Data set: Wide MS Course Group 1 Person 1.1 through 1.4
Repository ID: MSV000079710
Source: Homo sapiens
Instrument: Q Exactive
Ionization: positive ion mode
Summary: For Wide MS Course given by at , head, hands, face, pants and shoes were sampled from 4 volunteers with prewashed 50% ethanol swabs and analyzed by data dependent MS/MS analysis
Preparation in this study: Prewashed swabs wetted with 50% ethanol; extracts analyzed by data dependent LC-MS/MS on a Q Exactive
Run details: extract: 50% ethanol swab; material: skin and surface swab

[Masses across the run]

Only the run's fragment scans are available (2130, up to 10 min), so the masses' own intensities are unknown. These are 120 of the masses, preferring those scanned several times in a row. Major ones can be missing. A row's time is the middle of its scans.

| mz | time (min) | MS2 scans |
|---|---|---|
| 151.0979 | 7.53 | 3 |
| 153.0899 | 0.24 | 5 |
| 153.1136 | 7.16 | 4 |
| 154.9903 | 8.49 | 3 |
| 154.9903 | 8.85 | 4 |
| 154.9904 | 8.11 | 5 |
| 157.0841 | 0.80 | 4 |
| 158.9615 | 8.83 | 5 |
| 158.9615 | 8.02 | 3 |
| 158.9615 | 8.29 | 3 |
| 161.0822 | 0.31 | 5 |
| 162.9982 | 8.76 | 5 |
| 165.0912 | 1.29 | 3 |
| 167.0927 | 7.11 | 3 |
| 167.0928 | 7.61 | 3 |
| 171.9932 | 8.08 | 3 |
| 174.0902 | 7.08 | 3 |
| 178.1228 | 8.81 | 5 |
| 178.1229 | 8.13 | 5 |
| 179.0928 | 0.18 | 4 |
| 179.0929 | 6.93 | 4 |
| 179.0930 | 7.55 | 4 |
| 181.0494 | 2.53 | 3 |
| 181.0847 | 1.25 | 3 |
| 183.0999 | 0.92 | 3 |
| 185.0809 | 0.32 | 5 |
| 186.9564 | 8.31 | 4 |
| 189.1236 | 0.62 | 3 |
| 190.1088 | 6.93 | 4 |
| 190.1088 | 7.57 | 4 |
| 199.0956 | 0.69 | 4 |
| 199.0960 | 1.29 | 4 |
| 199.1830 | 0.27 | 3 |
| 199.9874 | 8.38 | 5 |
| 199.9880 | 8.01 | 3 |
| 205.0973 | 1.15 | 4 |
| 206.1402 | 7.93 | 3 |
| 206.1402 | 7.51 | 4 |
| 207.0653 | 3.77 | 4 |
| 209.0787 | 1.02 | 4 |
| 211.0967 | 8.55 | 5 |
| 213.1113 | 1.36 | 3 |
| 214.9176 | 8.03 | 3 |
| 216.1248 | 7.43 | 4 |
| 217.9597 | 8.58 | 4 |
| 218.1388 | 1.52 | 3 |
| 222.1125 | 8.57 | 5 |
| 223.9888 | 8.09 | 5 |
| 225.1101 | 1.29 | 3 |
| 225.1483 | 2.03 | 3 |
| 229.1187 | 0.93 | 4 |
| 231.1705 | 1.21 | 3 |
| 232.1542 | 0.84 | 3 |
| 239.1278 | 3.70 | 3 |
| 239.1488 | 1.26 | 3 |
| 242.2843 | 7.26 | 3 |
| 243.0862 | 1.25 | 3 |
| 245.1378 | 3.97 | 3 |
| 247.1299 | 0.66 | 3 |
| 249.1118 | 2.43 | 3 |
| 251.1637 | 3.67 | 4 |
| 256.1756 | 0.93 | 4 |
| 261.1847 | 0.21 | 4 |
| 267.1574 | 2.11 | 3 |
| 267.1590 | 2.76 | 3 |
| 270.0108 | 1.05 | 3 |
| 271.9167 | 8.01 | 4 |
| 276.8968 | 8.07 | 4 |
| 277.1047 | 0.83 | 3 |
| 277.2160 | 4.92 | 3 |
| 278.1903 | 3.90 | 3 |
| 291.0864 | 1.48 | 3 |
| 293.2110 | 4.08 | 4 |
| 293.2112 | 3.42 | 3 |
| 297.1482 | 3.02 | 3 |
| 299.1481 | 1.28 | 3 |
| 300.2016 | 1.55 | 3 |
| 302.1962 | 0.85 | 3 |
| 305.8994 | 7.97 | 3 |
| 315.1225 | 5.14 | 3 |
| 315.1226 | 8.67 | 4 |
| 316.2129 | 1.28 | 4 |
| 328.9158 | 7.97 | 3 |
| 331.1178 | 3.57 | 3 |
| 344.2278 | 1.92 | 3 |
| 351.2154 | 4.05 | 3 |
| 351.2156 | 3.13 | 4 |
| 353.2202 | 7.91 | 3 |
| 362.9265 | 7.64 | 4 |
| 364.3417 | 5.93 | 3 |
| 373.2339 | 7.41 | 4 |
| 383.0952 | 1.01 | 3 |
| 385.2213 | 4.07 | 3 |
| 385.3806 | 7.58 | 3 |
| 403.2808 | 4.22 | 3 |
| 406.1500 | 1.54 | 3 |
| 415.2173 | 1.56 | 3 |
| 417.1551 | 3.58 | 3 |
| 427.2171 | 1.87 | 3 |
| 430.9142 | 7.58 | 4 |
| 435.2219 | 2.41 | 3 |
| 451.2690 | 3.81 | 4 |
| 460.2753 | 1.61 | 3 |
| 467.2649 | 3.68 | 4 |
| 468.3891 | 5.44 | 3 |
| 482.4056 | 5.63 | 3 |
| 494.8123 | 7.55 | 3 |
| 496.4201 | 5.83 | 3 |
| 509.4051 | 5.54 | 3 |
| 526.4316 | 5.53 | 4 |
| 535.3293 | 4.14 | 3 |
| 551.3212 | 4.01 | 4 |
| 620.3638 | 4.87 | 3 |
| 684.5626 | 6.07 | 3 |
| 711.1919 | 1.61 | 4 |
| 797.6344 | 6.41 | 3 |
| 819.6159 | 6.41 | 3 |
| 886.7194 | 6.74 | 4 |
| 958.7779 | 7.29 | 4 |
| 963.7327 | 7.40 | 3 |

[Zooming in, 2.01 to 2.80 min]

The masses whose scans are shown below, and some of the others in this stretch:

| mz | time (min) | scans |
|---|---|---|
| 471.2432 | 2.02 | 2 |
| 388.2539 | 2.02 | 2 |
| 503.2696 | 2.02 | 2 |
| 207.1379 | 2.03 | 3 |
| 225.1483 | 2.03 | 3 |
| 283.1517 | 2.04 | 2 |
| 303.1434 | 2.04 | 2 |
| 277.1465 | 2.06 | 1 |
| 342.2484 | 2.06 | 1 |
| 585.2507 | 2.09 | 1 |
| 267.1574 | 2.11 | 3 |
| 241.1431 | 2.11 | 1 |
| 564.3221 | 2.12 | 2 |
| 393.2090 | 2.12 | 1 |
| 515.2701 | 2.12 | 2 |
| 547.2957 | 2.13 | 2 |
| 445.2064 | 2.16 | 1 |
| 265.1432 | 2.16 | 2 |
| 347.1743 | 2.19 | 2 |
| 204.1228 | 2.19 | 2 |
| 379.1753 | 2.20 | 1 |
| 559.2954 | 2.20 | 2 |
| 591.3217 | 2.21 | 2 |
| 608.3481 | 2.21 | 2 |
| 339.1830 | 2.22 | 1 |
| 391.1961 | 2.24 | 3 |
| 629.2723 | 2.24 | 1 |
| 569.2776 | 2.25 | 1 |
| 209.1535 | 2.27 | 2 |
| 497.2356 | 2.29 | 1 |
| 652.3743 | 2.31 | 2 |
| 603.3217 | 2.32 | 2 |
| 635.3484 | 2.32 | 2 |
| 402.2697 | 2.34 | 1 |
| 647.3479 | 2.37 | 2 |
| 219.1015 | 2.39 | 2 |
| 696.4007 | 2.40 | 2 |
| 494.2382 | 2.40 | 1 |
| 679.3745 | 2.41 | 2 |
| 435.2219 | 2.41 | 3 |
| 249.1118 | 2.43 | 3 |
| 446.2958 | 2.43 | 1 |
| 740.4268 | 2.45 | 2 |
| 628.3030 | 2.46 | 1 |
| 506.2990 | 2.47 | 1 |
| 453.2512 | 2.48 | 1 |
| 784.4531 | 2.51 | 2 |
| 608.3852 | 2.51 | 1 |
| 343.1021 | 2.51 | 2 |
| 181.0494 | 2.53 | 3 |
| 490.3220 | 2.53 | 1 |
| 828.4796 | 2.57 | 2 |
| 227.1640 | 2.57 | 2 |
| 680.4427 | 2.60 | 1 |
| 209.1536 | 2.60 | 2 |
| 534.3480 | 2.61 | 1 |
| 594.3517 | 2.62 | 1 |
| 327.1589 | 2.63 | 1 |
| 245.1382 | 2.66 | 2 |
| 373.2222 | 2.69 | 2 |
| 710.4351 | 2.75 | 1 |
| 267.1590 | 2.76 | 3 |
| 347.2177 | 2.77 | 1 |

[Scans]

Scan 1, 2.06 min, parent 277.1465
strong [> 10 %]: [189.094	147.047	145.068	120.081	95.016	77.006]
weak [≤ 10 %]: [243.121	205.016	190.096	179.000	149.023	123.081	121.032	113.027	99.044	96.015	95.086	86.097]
By mass alone: 120.081 C8H10N+, 86.097 C5H12N+. Often a marker: 120.081 (phenylalanine immonium); isomers are possible. Formula: undetermined. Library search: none.

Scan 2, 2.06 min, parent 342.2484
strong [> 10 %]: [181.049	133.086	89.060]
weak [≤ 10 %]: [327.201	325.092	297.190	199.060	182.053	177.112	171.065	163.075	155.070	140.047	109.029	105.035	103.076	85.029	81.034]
Likely formula C15H32O7 ([M+NH4]+, ion C15H36NO7+).

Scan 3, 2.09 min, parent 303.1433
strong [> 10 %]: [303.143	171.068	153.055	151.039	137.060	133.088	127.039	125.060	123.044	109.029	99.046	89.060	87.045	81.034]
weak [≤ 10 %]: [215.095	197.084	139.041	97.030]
By mass alone: 153.055 C8H9O3+, 127.039 C6H7O3+, 125.060 C7H9O2+, 123.044 C7H7O2+, 109.029 C6H5O2+, 89.060 C4H9O2+, 87.045 C4H7O2+, 81.034 C5H5O+. Often a marker: 89.060 (polyethylene glycol unit); isomers are possible. Tentative formulas, best first: C14H23O7+ 0.45. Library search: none.

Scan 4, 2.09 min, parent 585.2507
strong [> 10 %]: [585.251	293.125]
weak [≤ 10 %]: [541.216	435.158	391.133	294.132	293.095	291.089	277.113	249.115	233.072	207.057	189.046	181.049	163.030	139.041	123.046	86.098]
Best ion formula, uncertain: C23H46KO14+. Another ion of the same compound would help confirm this. Confidence 0.56.
Assigned peaks:
181.049 C9H9O4+
207.057 C13H12K+
293.095 C17H18KO2+
293.125 C12H21O8+
585.251 precursor

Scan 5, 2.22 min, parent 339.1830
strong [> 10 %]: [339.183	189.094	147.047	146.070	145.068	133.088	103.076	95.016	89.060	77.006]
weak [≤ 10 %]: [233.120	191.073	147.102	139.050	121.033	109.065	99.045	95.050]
By mass alone: 139.050 C6H7N2O2+, 109.065 C7H9O+, 103.076 C5H11O2+, 95.050 C6H7O+, 89.060 C4H9O2+. Often a marker: 89.060 (polyethylene glycol unit); isomers are possible. Tentative formulas, best first: C15H31O6S+ 0.22. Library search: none.

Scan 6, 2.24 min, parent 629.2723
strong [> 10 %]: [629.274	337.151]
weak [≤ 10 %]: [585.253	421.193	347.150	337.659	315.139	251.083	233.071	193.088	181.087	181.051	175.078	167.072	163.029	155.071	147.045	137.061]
By mass alone: 137.061 C8H9O2+. Formula: undetermined. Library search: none.

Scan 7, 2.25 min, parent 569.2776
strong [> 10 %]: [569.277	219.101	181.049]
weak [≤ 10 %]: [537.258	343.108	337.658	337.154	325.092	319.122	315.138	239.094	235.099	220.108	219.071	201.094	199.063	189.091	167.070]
Best ion formula, uncertain: C23H46NaO14+. Another ion of the same compound would help confirm this. Confidence 0.55.
Assigned peaks:
167.070 C9H11O3+
181.049 C9H9O4+
189.091 C12H13O2+
219.101 C13H15O3+
569.277 precursor

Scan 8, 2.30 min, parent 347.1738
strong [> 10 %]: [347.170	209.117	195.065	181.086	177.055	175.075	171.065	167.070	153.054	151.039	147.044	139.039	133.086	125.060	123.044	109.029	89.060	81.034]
By mass alone: 133.086 C6H13O3+, 125.060 C7H9O2+, 123.044 C7H7O2+, 109.029 C6H5O2+, 89.060 C4H9O2+, 81.034 C5H5O+. Often a marker: 133.086 (polyethylene glycol unit), 89.060 (polyethylene glycol unit); isomers are possible. Formula: undetermined. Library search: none.

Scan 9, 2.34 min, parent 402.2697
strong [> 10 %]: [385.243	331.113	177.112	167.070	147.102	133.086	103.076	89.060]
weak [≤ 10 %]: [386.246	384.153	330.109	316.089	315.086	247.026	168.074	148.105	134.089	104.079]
Likely COCCOCCOCCOCCOCCOCCOCCOCCO (C17H36O9, [M+NH4]+). Confidence 0.76. Class: Organooxygen compounds.
Ranked candidates for C17H36O9 [M+NH4]+:
COCCOCCOCCOCCOCCOCCOCCOCCO: 0.76
something else: 0.24
Assigned peaks:
89.060 C4H9O2+
103.076 C5H11O2+ (*CCOCCOC)
133.086 C6H13O3+
147.102 C7H15O3+ (*CCOCCOCCOC)
167.070 C9H11O3+
177.112 C8H17O4+
385.243 C17H37O9+ (NH3 lost)

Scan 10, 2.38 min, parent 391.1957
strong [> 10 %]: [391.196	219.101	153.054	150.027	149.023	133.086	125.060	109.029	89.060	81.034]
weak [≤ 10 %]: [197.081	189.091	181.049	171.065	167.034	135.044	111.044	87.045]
By mass alone: 125.060 C7H9O2+, 111.044 C6H7O2+, 109.029 C6H5O2+, 89.060 C4H9O2+, 87.045 C4H7O2+, 81.034 C5H5O+. Often a marker: 89.060 (polyethylene glycol unit); isomers are possible. Formula: undetermined. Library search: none.

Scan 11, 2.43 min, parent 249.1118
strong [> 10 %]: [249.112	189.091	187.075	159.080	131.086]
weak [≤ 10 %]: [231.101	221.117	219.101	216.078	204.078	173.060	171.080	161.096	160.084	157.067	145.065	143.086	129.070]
The ion is C14H17O4+. Confidence 1.00.
Assigned peaks:
129.070 C10H9+ (C4H8O4 lost)
131.086 C10H11+ (C4H6O4 lost)
143.086 C11H11+ (C3H6O4 lost)
145.065 C10H9O+ (C4H8O3 lost)
159.080 C11H11O+ (C3H6O3 lost)
161.096 C11H13O+ (C3H4O3 lost)
171.080 C12H11O+ (C2H6O3 lost)
173.060 C11H9O2+ (C3H8O2 lost)
187.075 C12H11O2+ (C2H6O2 lost)
189.091 C12H13O2+ (C2H4O2 lost)
204.078 C12H12O3+•
216.078 C13H12O3+•
219.101 C13H15O3+ (CH2O lost)
221.117 C13H17O3+ (CO lost)
231.101 C14H15O3+ (H2O lost)
249.112 precursor

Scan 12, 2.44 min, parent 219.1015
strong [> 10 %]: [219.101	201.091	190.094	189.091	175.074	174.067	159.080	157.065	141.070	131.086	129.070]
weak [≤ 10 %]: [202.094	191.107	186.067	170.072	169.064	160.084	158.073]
The ion is C13H15O3+. Confidence 1.00.
Assigned peaks:
129.070 C10H9+ (C3H6O3 lost)
131.086 C10H11+ (C3H4O3 lost)
141.070 C11H9+ (C2H6O3 lost)
157.065 C11H9O+ (C2H6O2 lost)
159.080 C11H11O+ (C2H4O2 lost)
169.064 C12H9O+
174.067 C11H10O2+•
189.091 C12H13O2+ (CH2O lost)
191.107 C12H15O2+ (CO lost)
201.091 C13H13O2+ (H2O lost)
219.101 precursor

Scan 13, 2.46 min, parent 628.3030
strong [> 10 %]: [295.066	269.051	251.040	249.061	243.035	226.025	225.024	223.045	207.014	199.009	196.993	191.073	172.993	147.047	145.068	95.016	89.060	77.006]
By mass alone: 89.060 C4H9O2+. Often a marker: 89.060 (polyethylene glycol unit); isomers are possible. Formula: undetermined. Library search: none.

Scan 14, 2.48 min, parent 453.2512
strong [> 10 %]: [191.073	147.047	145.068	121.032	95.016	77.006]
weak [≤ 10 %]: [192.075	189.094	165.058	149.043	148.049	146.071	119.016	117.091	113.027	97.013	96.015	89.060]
Tentative formulas, best first: C21H41O8S+ 0.13. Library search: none.

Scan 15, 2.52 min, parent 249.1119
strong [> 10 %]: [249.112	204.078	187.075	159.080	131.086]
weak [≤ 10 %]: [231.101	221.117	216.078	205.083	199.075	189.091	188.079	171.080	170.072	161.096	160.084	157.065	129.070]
The ion is C14H17O4+. Confidence 1.00.
Assigned peaks:
129.070 C10H9+ (C4H8O4 lost)
131.086 C10H11+ (C4H6O4 lost)
157.065 C11H9O+ (C3H8O3 lost)
159.080 C11H11O+ (C3H6O3 lost)
161.096 C11H13O+ (C3H4O3 lost)
170.072 C12H10O+•
171.080 C12H11O+ (C2H6O3 lost)
187.075 C12H11O2+ (C2H6O2 lost)
189.091 C12H13O2+ (C2H4O2 lost)
199.075 C13H11O2+
204.078 C12H12O3+•
216.078 C13H12O3+•
221.117 C13H17O3+ (CO lost)
231.101 C14H15O3+ (H2O lost)
249.112 precursor

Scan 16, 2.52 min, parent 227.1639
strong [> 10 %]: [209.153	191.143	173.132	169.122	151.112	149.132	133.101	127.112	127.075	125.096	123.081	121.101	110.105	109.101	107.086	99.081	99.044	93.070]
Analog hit: 7-methylidene-10-oxo-4-propan-2-ylundec-5-enoic acid | C=C(C=CC(CCC(=O)O)C(C)C)CCC(C)=O | [M+H]+ | delta -26.0157 | -C2H2. Likely C13H22O3, observed as [M+H]+. The link is tentative.
Assigned peaks:
93.070 C7H9+ (C6H14O3 lost)
99.044 C5H7O2+ (C8H16O lost)
107.086 C8H11+ (C5H12O3 lost)
109.101 C8H13+ (C5H10O3 lost)
121.101 C9H13+ (C4H10O3 lost)
123.081 C8H11O+ (C5H12O2 lost)
127.075 C7H11O2+ (C6H12O lost)
127.112 C8H15O+ (C5H8O2 lost)
133.101 C10H13+
149.132 C11H17+ (C2H6O3 lost)
151.112 C10H15O+ (C3H8O2 lost)
169.122 C10H17O2+ (C3H6O lost)
173.132 C13H17+ (3 H2O lost)
191.143 C13H19O+ (2 H2O lost)
209.153 C13H21O2+ (H2O lost)

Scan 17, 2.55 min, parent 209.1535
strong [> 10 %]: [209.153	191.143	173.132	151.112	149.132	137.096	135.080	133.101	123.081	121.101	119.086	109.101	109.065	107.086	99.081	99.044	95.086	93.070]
Appears at about the same time as scan 16, and the two masses fit one molecule, C13H22O3, as [M+H]+ there and [M+H-H2O]+ here. So this ion is probably C13H21O2+.
Assigned peaks:
93.070 C7H9+ (C6H12O2 lost)
95.086 C7H11+ (C6H10O2 lost)
99.044 C5H7O2+ (C8H14 lost)
99.081 C6H11O+ (C7H10O lost)
107.086 C8H11+ (C5H10O2 lost)
109.065 C7H9O+ (C6H12O lost)
109.101 C8H13+ (C5H8O2 lost)
119.086 C9H11+ (C4H10O2 lost)
121.101 C9H13+ (C4H8O2 lost)
123.081 C8H11O+ (C5H10O lost)
133.101 C10H13+ (C3H8O2 lost)
135.080 C9H11O+ (C4H10O lost)
137.096 C9H13O+ (C4H8O lost)
149.132 C11H17+ (C2H4O2 lost)
151.112 C10H15O+ (C3H6O lost)
173.132 C13H17+ (2 H2O lost)
191.143 C13H19O+ (H2O lost)
209.153 precursor

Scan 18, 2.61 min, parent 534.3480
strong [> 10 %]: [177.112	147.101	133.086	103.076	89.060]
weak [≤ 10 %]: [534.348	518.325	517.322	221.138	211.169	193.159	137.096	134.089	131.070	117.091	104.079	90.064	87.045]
Likely COCCOCCOCCOCCOCCOCCOCCOCCOCCOCCOCCO (C23H48O12, [M+NH4]+). Confidence 0.77. Class: Organooxygen compounds.
Ranked candidates for C23H48O12 [M+NH4]+:
COCCOCCOCCOCCOCCOCCOCCOCCOCCOCCOCCO: 0.77
something else: 0.23
Assigned peaks:
87.045 C4H7O2+
89.060 C4H9O2+
103.076 C5H11O2+ (*CCOCCOC)
117.091 C6H13O2+
133.086 C6H13O3+
147.101 C7H15O3+ (*CCOCCOCCOC)
177.112 C8H17O4+
517.322 C23H49O12+ (NH3 lost)
534.348 precursor

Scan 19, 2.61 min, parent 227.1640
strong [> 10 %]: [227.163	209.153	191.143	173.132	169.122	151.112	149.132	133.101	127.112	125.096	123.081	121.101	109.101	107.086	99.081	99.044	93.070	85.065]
Likely formula C13H22O3 ([M+H]+, ion C13H23O3+). Confidence 0.91.
Ranked candidates for C13H22O3 [M+H]+:
6,6-dimethyl-2,5,10-undecanetrione, CC(=O)CCCC(C)(C)C(=O)CCC(C)=O: 0.17
something else: 0.83
Assigned peaks:
85.065 C5H9O+ (C8H14O2 lost)
93.070 C7H9+ (C6H14O3 lost)
99.044 C5H7O2+ (C8H16O lost)
99.081 C6H11O+ (C7H12O2 lost)
107.086 C8H11+ (C5H12O3 lost)
109.101 C8H13+ (C5H10O3 lost)
121.101 C9H13+ (C4H10O3 lost)
123.081 C8H11O+ (C5H12O2 lost)
125.096 C8H13O+ (C5H10O2 lost)
127.112 C8H15O+ (C5H8O2 lost)
133.101 C10H13+
149.132 C11H17+ (C2H6O3 lost)
151.112 C10H15O+ (C3H8O2 lost)
169.122 C10H17O2+ (C3H6O lost)
173.132 C13H17+ (3 H2O lost)
191.143 C13H19O+ (2 H2O lost)
209.153 C13H21O2+ (H2O lost)
227.163 precursor

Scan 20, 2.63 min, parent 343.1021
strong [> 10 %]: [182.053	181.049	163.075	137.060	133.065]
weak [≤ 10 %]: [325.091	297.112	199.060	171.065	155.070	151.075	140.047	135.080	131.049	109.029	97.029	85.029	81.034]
The ion is C15H19O9+. Confidence 0.97.
Assigned peaks:
81.034 C5H5O+
109.029 C6H5O2+
131.049 C9H7O+
133.065 C9H9O+
135.080 C9H11O+
137.060 C8H9O2+
155.070 C8H11O3+ (C7H8O6 lost)
163.075 C10H11O2+ (C5H8O7 lost)
181.049 C9H9O4+ (C6H10O5 lost)
199.060 C9H11O5+ (C6H8O4 lost)
325.091 C15H17O8+ (H2O lost)

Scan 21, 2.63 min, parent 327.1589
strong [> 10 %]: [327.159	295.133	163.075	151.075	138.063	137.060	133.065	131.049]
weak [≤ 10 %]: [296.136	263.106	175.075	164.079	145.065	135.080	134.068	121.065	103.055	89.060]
The ion is C20H23O4+. Confidence 1.00.
Assigned peaks:
103.055 C8H7+
121.065 C8H9O+
131.049 C9H7O+ (C11H16O3 lost)
133.065 C9H9O+ (C11H14O3 lost)
135.080 C9H11O+ (C11H12O3 lost)
137.060 C8H9O2+ (C12H14O2 lost)
145.065 C10H9O+ (C10H14O3 lost)
151.075 C9H11O2+ (C11H12O2 lost)
163.075 C10H11O2+ (C10H12O2 lost)
263.106 C18H15O2+
295.133 C19H19O3+ (CH4O lost)
327.159 precursor

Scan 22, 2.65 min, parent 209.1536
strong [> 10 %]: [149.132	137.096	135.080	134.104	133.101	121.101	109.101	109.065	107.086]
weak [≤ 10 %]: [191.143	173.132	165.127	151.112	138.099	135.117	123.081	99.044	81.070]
Comes out with scan 16, and together they fit one molecule, C13H22O3, as [M+H]+ there and [M+H-H2O]+ here. That would make the ion C13H21O2+.
Assigned peaks:
81.070 C6H9+ (C7H12O2 lost)
99.044 C5H7O2+ (C8H14 lost)
107.086 C8H11+ (C5H10O2 lost)
109.065 C7H9O+ (C6H12O lost)
109.101 C8H13+ (C5H8O2 lost)
121.101 C9H13+ (C4H8O2 lost)
123.081 C8H11O+ (C5H10O lost)
133.101 C10H13+ (C3H8O2 lost)
135.080 C9H11O+ (C4H10O lost)
135.117 C10H15+ (C3H6O2 lost)
137.096 C9H13O+ (C4H8O lost)
149.132 C11H17+ (C2H4O2 lost)
151.112 C10H15O+ (C3H6O lost)
165.127 C11H17O+ (C2H4O lost)
173.132 C13H17+ (2 H2O lost)
191.143 C13H19O+ (H2O lost)

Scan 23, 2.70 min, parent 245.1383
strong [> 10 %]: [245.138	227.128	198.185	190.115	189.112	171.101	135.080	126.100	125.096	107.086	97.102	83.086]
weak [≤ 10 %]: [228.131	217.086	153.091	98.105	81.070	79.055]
The ion is C12H21O5+. Confidence 0.99.
Assigned peaks:
79.055 C6H7+ (C6H14O5 lost)
81.070 C6H9+ (C6H12O5 lost)
83.086 C6H11+ (C6H10O5 lost)
97.102 C7H13+ (C5H8O5 lost)
107.086 C8H11+ (C4H10O5 lost)
125.096 C8H13O+ (C4H8O4 lost)
135.080 C9H11O+
153.091 C9H13O2+ (C3H8O3 lost)
171.101 C9H15O3+ (C3H6O2 lost)
189.112 C9H17O4+ (C3H4O lost)
227.128 C12H19O4+ (H2O lost)
245.138 precursor

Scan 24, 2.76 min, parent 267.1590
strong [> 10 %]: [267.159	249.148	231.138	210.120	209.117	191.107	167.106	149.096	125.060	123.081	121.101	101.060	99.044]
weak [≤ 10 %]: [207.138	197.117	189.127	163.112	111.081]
The ion is C15H23O4+. Confidence 1.00.
Assigned peaks:
99.044 C5H7O2+ (C10H16O2 lost)
101.060 C5H9O2+ (C10H14O2 lost)
111.081 C7H11O+ (C8H12O3 lost)
121.101 C9H13+ (C6H10O4 lost)
123.081 C8H11O+ (C7H12O3 lost)
125.060 C7H9O2+ (C8H14O2 lost)
149.096 C10H13O+ (C5H10O3 lost)
163.112 C11H15O+ (C4H8O3 lost)
167.106 C10H15O2+ (C5H8O2 lost)
189.127 C13H17O+ (C2H6O3 lost)
191.107 C12H15O2+ (C3H8O2 lost)
197.117 C11H17O3+ (C4H6O lost)
207.138 C13H19O2+ (C2H4O2 lost)
209.117 C12H17O3+ (C3H6O lost)
231.138 C15H19O2+ (2 H2O lost)
249.148 C15H21O3+ (H2O lost)
267.159 precursor

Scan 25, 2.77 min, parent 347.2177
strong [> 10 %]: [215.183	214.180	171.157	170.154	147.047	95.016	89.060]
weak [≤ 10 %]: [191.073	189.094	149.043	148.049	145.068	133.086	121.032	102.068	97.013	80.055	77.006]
By mass alone: 133.086 C6H13O3+, 89.060 C4H9O2+. Tentative formulas, best first: C16H31N2O6+ 0.10. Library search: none.

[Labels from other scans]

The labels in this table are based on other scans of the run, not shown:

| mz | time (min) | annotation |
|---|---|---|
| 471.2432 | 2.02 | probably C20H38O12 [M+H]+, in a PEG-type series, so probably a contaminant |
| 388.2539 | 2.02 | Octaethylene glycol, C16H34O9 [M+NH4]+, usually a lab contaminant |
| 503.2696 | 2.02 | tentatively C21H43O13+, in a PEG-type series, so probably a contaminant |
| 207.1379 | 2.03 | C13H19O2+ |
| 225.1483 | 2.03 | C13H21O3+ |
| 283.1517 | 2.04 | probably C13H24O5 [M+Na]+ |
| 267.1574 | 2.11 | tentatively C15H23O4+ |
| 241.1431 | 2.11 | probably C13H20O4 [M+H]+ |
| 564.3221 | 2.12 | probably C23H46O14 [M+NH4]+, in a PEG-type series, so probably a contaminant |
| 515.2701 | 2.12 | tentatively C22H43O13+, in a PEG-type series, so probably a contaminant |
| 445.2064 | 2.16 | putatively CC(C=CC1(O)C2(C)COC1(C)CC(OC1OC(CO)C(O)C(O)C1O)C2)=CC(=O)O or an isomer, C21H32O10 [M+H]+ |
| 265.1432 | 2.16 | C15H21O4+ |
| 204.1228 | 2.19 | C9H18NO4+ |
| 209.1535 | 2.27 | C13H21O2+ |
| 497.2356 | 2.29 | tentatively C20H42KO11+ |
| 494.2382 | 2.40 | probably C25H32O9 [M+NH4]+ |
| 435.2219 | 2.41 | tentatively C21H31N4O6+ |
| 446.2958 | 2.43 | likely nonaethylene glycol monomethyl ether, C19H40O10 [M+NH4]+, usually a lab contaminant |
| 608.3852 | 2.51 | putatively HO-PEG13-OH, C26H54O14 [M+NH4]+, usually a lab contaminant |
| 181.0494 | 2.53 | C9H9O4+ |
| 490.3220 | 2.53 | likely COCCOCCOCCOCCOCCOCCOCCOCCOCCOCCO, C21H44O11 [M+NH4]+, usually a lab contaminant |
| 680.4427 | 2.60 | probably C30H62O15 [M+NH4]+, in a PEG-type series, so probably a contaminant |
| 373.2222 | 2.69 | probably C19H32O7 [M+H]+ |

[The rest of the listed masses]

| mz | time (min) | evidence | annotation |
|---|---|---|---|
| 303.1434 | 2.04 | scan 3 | unlabelled |
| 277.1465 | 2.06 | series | probably a PEG-type polymer or detergent, one of a series 44.026 Da apart in neutral mass |
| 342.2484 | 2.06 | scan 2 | probably C15H32O7 [M+NH4]+ |
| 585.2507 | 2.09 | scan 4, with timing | probably [M+K]+ of the molecule that gives 564.3221 (C23H46O14), in a PEG-type series, so probably a contaminant |
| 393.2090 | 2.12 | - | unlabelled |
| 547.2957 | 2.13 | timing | probably [M+H]+ of the molecule that gives 564.3221 (C23H46O14), in a PEG-type series, so probably a contaminant |
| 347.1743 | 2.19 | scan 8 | unlabelled |
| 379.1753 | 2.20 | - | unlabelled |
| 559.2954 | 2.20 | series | probably a PEG-type polymer or detergent, one of a series 44.026 Da apart in neutral mass |
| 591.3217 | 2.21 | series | probably a PEG-type polymer or detergent, one of a series 44.026 Da apart in neutral mass |
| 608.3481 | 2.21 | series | probably a PEG-type polymer or detergent, one of a series 44.026 Da apart in neutral mass |
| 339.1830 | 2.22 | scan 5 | unlabelled |
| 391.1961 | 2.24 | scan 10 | unlabelled |
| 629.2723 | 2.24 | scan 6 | unlabelled |
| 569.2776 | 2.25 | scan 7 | tentatively C23H46NaO14+ |
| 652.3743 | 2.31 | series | probably a PEG-type polymer or detergent, one of a series 44.026 Da apart in neutral mass |
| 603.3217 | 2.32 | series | probably a PEG-type polymer or detergent, one of a series 44.026 Da apart in neutral mass |
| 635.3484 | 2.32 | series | probably a PEG-type polymer or detergent, one of a series 44.026 Da apart in neutral mass |
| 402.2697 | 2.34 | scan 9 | likely COCCOCCOCCOCCOCCOCCOCCOCCO, C17H36O9 [M+NH4]+, usually a lab contaminant |
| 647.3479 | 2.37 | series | probably a PEG-type polymer or detergent, one of a series 44.026 Da apart in neutral mass |
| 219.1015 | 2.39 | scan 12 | C13H15O3+ |
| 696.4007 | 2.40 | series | probably a PEG-type polymer or detergent, one of a series 44.026 Da apart in neutral mass |
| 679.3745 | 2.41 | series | probably a PEG-type polymer or detergent, one of a series 44.026 Da apart in neutral mass |
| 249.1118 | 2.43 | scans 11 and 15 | C14H17O4+ |
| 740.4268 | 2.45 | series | probably a PEG-type polymer or detergent, one of a series 44.026 Da apart in neutral mass |
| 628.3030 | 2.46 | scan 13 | unlabelled |
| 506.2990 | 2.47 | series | probably a PEG-type polymer or detergent, one of a series 44.026 Da apart in neutral mass |
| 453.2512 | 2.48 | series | probably a PEG-type polymer or detergent, one of a series 44.026 Da apart in neutral mass |
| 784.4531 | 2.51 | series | probably a PEG-type polymer or detergent, one of a series 44.026 Da apart in neutral mass |
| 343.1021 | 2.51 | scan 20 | C15H19O9+ |
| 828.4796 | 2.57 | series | probably a PEG-type polymer or detergent, one of a series 44.026 Da apart in neutral mass |
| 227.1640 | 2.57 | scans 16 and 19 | probably C13H22O3 [M+H]+ |
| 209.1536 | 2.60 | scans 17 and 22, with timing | probably [M+H-H2O]+ of the molecule that gives 227.1640 (C13H22O3) |
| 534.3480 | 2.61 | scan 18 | likely COCCOCCOCCOCCOCCOCCOCCOCCOCCOCCOCCO, C23H48O12 [M+NH4]+, usually a lab contaminant |
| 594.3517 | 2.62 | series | probably a PEG-type polymer or detergent, one of a series 44.026 Da apart in neutral mass |
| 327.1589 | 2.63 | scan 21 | C20H23O4+ |
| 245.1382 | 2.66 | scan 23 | C12H21O5+ |
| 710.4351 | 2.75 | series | probably a PEG-type polymer or detergent, one of a series 44.026 Da apart in neutral mass |
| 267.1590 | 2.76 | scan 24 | C15H23O4+ |
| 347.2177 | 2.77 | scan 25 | unlabelled |

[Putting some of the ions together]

- At 2.12 min, 3 masses probably come from one molecule, C23H46O14, in a PEG-type series, so probably a contaminant: 564.3221 [M+NH4]+, 547.2957 [M+H]+ and 585.2507 [M+K]+.
- At 2.57 min, 2 masses probably come from one molecule, C13H22O3: 227.1640 [M+H]+ and 209.1536 [M+H-H2O]+.